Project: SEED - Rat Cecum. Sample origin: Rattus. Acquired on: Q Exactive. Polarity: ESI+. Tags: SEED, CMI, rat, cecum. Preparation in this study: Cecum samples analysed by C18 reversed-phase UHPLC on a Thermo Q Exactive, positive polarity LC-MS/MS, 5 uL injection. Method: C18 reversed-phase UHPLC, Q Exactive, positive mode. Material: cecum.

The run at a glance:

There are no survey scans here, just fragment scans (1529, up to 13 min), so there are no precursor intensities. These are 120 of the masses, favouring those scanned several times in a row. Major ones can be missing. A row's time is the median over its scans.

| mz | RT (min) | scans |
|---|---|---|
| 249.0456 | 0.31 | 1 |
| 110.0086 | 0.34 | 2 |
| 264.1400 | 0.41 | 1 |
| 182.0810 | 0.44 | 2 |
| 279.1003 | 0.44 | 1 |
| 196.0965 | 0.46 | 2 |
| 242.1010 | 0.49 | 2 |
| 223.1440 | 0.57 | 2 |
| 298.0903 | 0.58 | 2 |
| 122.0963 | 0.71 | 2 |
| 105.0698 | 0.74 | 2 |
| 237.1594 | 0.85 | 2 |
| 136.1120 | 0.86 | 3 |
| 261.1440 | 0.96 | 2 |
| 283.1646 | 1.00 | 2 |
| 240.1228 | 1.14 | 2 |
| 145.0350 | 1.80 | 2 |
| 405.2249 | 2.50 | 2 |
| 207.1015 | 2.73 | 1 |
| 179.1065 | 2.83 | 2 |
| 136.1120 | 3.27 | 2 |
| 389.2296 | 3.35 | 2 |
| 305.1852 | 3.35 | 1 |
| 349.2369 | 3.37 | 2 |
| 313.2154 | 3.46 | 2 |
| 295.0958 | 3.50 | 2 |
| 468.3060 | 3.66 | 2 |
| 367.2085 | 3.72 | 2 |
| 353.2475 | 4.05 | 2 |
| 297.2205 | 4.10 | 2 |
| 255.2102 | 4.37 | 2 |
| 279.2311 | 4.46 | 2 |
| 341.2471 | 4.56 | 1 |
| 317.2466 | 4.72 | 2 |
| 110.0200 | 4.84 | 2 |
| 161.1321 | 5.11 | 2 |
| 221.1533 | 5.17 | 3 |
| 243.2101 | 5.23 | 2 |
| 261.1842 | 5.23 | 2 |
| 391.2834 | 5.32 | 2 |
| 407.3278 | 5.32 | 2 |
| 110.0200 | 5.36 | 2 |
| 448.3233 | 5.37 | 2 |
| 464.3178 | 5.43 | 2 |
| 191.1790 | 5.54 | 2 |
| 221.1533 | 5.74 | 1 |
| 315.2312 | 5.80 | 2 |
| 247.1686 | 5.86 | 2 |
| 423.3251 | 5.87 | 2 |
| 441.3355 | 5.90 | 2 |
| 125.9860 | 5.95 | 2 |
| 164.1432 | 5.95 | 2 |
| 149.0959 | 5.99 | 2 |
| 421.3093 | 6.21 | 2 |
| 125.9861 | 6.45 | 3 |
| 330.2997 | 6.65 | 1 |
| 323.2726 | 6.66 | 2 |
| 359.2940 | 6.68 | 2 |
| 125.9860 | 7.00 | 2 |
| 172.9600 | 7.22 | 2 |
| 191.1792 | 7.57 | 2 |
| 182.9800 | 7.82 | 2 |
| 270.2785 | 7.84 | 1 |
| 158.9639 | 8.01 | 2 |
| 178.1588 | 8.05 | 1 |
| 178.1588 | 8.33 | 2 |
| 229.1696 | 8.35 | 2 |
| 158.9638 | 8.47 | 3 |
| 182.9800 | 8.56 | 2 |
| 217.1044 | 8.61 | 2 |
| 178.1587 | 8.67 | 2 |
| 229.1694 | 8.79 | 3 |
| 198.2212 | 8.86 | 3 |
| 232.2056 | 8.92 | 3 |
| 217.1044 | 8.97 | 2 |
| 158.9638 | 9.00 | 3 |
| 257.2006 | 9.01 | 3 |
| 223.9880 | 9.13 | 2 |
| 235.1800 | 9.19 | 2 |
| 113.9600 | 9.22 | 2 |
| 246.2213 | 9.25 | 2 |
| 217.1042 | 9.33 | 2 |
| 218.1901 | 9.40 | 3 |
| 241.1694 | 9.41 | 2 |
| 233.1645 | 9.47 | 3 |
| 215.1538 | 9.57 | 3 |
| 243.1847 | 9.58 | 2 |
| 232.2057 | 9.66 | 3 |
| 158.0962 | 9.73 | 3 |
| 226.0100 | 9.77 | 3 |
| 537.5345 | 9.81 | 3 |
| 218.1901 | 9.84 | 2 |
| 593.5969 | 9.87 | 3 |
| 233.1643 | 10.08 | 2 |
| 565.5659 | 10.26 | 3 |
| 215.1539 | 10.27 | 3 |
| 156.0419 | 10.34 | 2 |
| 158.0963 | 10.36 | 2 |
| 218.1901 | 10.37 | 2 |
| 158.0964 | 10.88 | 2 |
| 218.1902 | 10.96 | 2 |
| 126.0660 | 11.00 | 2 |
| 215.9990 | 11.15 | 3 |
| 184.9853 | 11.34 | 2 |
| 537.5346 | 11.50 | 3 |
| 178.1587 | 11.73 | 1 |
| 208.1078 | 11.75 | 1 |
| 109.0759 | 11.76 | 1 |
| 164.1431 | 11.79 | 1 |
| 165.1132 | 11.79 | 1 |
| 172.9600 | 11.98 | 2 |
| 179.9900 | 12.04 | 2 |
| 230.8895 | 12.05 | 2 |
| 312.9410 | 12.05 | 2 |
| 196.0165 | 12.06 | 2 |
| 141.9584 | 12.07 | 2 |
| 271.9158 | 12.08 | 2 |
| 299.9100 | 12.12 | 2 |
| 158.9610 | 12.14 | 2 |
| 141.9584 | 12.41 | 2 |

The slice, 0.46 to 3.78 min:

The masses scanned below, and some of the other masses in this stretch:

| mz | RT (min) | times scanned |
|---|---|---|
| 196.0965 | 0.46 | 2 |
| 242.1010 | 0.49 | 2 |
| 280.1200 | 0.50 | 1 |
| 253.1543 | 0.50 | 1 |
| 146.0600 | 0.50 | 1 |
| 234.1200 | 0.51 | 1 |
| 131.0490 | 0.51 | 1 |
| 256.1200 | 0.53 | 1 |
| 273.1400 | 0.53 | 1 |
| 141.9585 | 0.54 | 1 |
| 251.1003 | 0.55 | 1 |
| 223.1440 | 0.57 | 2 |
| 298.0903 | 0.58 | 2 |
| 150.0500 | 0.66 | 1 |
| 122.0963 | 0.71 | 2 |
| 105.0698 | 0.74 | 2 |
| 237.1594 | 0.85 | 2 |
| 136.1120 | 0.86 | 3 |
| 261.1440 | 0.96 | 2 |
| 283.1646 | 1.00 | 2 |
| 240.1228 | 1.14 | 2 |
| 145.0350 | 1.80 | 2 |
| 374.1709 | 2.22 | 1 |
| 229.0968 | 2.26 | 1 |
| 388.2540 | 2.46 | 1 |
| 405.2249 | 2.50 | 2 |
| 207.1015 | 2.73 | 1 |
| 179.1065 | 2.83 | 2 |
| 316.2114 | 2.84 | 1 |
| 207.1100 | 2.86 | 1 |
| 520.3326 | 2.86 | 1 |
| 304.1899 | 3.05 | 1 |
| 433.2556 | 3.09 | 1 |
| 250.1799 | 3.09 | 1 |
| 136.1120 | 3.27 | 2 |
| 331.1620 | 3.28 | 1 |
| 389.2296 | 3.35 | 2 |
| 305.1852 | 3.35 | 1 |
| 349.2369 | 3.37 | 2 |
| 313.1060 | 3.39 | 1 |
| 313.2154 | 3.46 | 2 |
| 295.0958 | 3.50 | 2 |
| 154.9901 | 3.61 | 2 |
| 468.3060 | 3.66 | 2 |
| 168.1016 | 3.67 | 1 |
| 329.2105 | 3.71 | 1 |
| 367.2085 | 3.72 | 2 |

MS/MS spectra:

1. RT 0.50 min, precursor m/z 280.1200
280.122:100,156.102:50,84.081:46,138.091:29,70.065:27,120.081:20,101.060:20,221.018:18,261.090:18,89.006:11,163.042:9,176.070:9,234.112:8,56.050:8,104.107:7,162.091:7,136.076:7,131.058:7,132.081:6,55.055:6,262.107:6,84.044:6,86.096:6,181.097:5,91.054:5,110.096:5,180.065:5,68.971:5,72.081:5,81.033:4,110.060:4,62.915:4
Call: Formula candidates: C11H22NO5S+, score 0.77. Top candidate: [M+H]+ of C11H21NO5S. Assuming C11H22NO5S+: peaks explained: 180.065 C9H10NO3+, 176.070 C10H10NO2+, 163.042 C6H11O3S+, 162.091 C10H12NO+, 156.102 C8H14NO2+, 138.091 C8H12NO+, 136.076 C8H10NO+, 132.081 C9H10N+, 120.081 C8H10N+, 110.096 C7H12N+, 110.060 C6H8NO+, 104.107 C5H14NO+, 101.060 C5H9O2+, 91.054 C7H7+, 89.006 C3H5OS+, 86.096 C5H12N+, 84.081 C5H10N+, 84.044 C4H6NO+, 81.033 C5H5O+, 72.081 C4H10N+, 70.065 C4H8N+, 56.050 C3H6N+, 55.055 C4H7+. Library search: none.

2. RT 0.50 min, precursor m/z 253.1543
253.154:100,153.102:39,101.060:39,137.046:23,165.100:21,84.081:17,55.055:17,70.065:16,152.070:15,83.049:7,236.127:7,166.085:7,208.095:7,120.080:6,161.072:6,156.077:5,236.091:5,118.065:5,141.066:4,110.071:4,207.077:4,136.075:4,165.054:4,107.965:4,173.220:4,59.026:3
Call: Best ion formula, uncertain: C13H21N2O3+. Estimated probability 0.50.
Annotated peaks:
55.055: C4H7+
70.065: C4H8N+
83.049: C5H7O+
84.081: C5H10N+
101.060: C5H9O2+
118.065: C8H8N+
120.080: C8H10N+
136.075: C8H10NO+
141.066: C6H9N2O2+
152.070: C8H10NO2+
153.102: C8H13N2O+
165.054: C9H9O3+ loss of C4H12N2
236.127: C13H18NO3+ loss of NH3
253.154: C13H21N2O3+ precursor
Candidates for C13H20N2O3 [M+H]+, with the chance of each:
NCCCCNC(Cc1ccc(O)cc1)C(=O)O (19%)
not listed (81%)

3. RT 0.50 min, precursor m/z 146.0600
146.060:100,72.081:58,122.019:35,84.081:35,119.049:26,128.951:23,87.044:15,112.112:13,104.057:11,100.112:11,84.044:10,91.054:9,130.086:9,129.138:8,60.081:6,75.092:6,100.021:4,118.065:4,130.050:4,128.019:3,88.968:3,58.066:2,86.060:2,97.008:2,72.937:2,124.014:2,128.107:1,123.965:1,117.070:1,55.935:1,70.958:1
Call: Best ion formula, uncertain: C9H8NO+. Some main peaks are unassigned, so the spectrum may be mixed.

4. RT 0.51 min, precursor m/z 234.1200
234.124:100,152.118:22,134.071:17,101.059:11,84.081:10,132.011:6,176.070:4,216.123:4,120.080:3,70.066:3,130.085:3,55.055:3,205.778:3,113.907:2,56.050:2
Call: Small ions: 152.118 C8H14N3+, 120.080 C8H10N+, 101.059 C5H9O2+, 84.081 C5H10N+, 70.066 C4H8N+, 56.050 C3H6N+, 55.055 C4H7+. Possible markers: 84.081 (lysine or pipecolate immonium). No formula scored well. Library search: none.

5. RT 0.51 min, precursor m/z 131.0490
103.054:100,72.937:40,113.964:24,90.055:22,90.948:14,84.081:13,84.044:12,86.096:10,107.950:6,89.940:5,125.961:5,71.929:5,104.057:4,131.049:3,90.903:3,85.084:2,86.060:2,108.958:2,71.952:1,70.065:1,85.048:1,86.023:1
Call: Mass differences fit CO to 103.054. Small ions: 103.054 C8H7+, 84.081 C5H10N+. No formula scored well. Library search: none.

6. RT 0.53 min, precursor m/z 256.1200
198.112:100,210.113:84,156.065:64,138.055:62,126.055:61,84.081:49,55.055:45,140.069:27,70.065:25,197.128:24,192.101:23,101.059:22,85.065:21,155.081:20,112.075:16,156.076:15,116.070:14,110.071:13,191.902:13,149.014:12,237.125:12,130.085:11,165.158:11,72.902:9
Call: Small ions: 110.071 C5H8N3+, 85.065 C5H9O+, 84.081 C5H10N+, 70.065 C4H8N+, 55.055 C4H7+. Possible markers: 84.081 (lysine or pipecolate immonium), 70.065 (proline immonium). No formula scored well. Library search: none.

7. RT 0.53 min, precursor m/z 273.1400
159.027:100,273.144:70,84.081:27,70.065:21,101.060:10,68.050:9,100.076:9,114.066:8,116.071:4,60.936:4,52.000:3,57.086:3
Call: Small ions: 100.076 C5H10NO+, 84.081 C5H10N+, 70.065 C4H8N+, 68.050 C4H6N+. Possible markers: 84.081 (lysine or pipecolate immonium), 70.065 (proline immonium). No formula scored well. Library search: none.

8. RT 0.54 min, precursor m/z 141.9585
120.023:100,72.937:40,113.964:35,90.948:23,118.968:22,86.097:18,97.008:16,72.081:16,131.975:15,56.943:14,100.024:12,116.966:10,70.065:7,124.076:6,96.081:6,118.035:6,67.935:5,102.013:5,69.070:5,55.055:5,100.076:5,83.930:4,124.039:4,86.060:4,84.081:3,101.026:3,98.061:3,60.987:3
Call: Likely iron adduct ion: FeC3H4NO2+. Estimated probability 0.97.

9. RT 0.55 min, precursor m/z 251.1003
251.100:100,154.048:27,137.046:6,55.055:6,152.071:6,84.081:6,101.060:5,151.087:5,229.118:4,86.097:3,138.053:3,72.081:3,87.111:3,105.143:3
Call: Best ion formula, uncertain: C10H16N2NaO4+. Estimated probability 0.50.
Annotated peaks:
55.055: C4H7+
72.081: C4H10N+
84.081: C5H10N+
86.097: C5H12N+
101.060: C5H9O2+
138.053: C5H9NNaO2+
151.087: C8H11N2O+
152.071: C8H10NO2+ loss of C2H6NNaO2
154.048: C5H9NNaO3+ loss of C5H7NO
251.100: C10H16N2NaO4+ precursor

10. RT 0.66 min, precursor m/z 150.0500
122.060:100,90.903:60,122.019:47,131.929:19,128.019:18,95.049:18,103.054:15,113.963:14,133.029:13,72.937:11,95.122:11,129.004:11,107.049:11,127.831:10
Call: Mass differences fit C2H4 to 122.019. Small ions: 103.054 C8H7+. No formula scored well. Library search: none.

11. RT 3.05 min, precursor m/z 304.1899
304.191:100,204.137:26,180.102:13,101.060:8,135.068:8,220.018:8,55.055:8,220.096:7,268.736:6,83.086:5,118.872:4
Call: Best ion formula, uncertain: C18H26NO3+. Estimated probability 0.76.
Annotated peaks:
55.055: C4H7+
83.086: C6H11+
101.060: C5H9O2+
135.068: C8H9NO+•
180.102: C10H14NO2+
204.137: C13H18NO+
220.096: C12H14NO3+ loss of C6H12
304.191: C18H26NO3+ precursor

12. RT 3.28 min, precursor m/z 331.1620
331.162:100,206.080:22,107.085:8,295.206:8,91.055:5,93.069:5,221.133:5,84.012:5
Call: Best ion formula, uncertain: C16H24N2NaO4+. This scan alone may not settle the call.

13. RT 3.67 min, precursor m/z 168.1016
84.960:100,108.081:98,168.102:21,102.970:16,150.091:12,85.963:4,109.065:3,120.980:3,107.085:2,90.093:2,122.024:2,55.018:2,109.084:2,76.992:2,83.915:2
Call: C9H14NO2+; most likely C9H13NO2 as [M+H]+. No structure assigned.

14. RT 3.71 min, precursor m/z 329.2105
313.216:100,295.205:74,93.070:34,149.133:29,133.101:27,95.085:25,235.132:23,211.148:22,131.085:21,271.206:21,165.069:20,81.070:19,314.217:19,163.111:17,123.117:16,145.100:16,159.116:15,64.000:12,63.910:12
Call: Composition C21H29O3+; not identified further. Estimated probability 0.98.
Annotated peaks:
81.070: C6H9+
93.070: C7H9+
95.085: C7H11+
123.117: C9H15+
131.085: C10H11+
133.101: C10H13+
145.100: C11H13+
149.133: C11H17+
159.116: C12H15+
163.111: C11H15O+
165.069: C13H9+
211.148: C16H19+
235.132: C14H19O3+ loss of C7H10
Candidates for C21H28O3 [M+H]+, with the chance of each:
CC(C=CC1=C(C)C(C=O)CCC1(C)C)=CC=CC(C)=CC(=O)O (6%)
C=C1OC(=O)C(CCCCCCC=CC#CCC=CCCC)=C1O (4%)
not listed (90%)

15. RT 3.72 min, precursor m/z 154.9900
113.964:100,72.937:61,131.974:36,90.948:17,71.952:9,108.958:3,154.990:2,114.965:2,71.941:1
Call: Reads as inorganic or metal-containing ion. Estimated probability 0.80.

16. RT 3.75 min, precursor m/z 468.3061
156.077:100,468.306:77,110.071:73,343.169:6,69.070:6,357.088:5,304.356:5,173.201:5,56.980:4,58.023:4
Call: Best ion formula, uncertain: C24H42N3O6+. Estimated probability 0.69. Likely class: Carboxylic acids and derivatives.
Annotated peaks:
69.070: C5H9+
110.071: C5H8N3+
156.077: C6H10N3O2+
173.201: C10H25N2+
468.306: C24H42N3O6+ precursor

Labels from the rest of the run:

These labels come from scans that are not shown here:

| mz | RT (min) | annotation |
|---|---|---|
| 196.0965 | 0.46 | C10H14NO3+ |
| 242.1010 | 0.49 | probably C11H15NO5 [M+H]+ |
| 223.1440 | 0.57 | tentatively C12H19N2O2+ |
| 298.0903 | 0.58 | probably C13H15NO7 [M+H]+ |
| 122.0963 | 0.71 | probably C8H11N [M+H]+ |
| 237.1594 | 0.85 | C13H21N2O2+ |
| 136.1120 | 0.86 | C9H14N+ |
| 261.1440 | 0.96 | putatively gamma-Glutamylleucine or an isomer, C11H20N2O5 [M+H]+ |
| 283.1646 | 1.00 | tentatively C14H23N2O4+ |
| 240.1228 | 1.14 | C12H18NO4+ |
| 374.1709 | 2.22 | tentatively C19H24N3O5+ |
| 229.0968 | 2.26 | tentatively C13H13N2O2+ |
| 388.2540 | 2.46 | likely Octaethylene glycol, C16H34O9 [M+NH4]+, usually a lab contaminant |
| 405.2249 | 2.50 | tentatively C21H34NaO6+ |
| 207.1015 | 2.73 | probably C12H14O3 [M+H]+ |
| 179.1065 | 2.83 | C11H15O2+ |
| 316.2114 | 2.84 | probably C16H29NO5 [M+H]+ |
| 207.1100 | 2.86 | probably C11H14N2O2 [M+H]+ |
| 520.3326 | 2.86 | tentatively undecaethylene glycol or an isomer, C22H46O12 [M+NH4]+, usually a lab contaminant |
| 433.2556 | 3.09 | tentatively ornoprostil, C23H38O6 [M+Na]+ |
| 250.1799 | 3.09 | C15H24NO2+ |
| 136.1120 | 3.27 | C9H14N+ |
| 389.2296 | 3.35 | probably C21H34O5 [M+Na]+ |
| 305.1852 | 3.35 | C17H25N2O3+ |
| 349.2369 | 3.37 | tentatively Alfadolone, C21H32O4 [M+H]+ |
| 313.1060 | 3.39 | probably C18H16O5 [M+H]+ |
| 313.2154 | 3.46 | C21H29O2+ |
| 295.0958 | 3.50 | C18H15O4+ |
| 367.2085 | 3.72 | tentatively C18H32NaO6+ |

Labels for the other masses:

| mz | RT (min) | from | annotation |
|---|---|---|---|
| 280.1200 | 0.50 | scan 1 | not assigned |
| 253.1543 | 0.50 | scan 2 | tentatively C13H21N2O3+ |
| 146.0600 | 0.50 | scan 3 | tentatively C9H8NO+ (the spectrum may be mixed) |
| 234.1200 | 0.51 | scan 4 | not assigned |
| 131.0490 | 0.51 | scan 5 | not assigned |
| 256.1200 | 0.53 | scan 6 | not assigned |
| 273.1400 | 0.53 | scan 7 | not assigned |
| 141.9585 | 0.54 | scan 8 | probably an iron adduct ion |
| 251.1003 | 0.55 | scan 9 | tentatively C10H16N2NaO4+ |
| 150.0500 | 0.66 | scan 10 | not assigned |
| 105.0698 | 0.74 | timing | probably [M+H-NH3]+ of the molecule that gives 122.0963 (C8H11N) |
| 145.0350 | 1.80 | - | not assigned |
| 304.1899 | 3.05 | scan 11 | tentatively C18H26NO3+ |
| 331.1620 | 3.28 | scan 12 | tentatively C16H24N2NaO4+ |
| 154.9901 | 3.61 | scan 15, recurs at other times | probably an inorganic or metal-containing ion (perhaps background, or a peak's tail) |
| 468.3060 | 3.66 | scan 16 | tentatively C24H42N3O6+ |
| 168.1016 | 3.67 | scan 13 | probably C9H13NO2 [M+H]+ |
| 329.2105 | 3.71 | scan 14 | C21H29O3+ |

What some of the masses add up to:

- At 0.71 min, 2 masses probably come from one molecule, C8H11N: 122.0963 [M+H]+ and 105.0698 [M+H-NH3]+.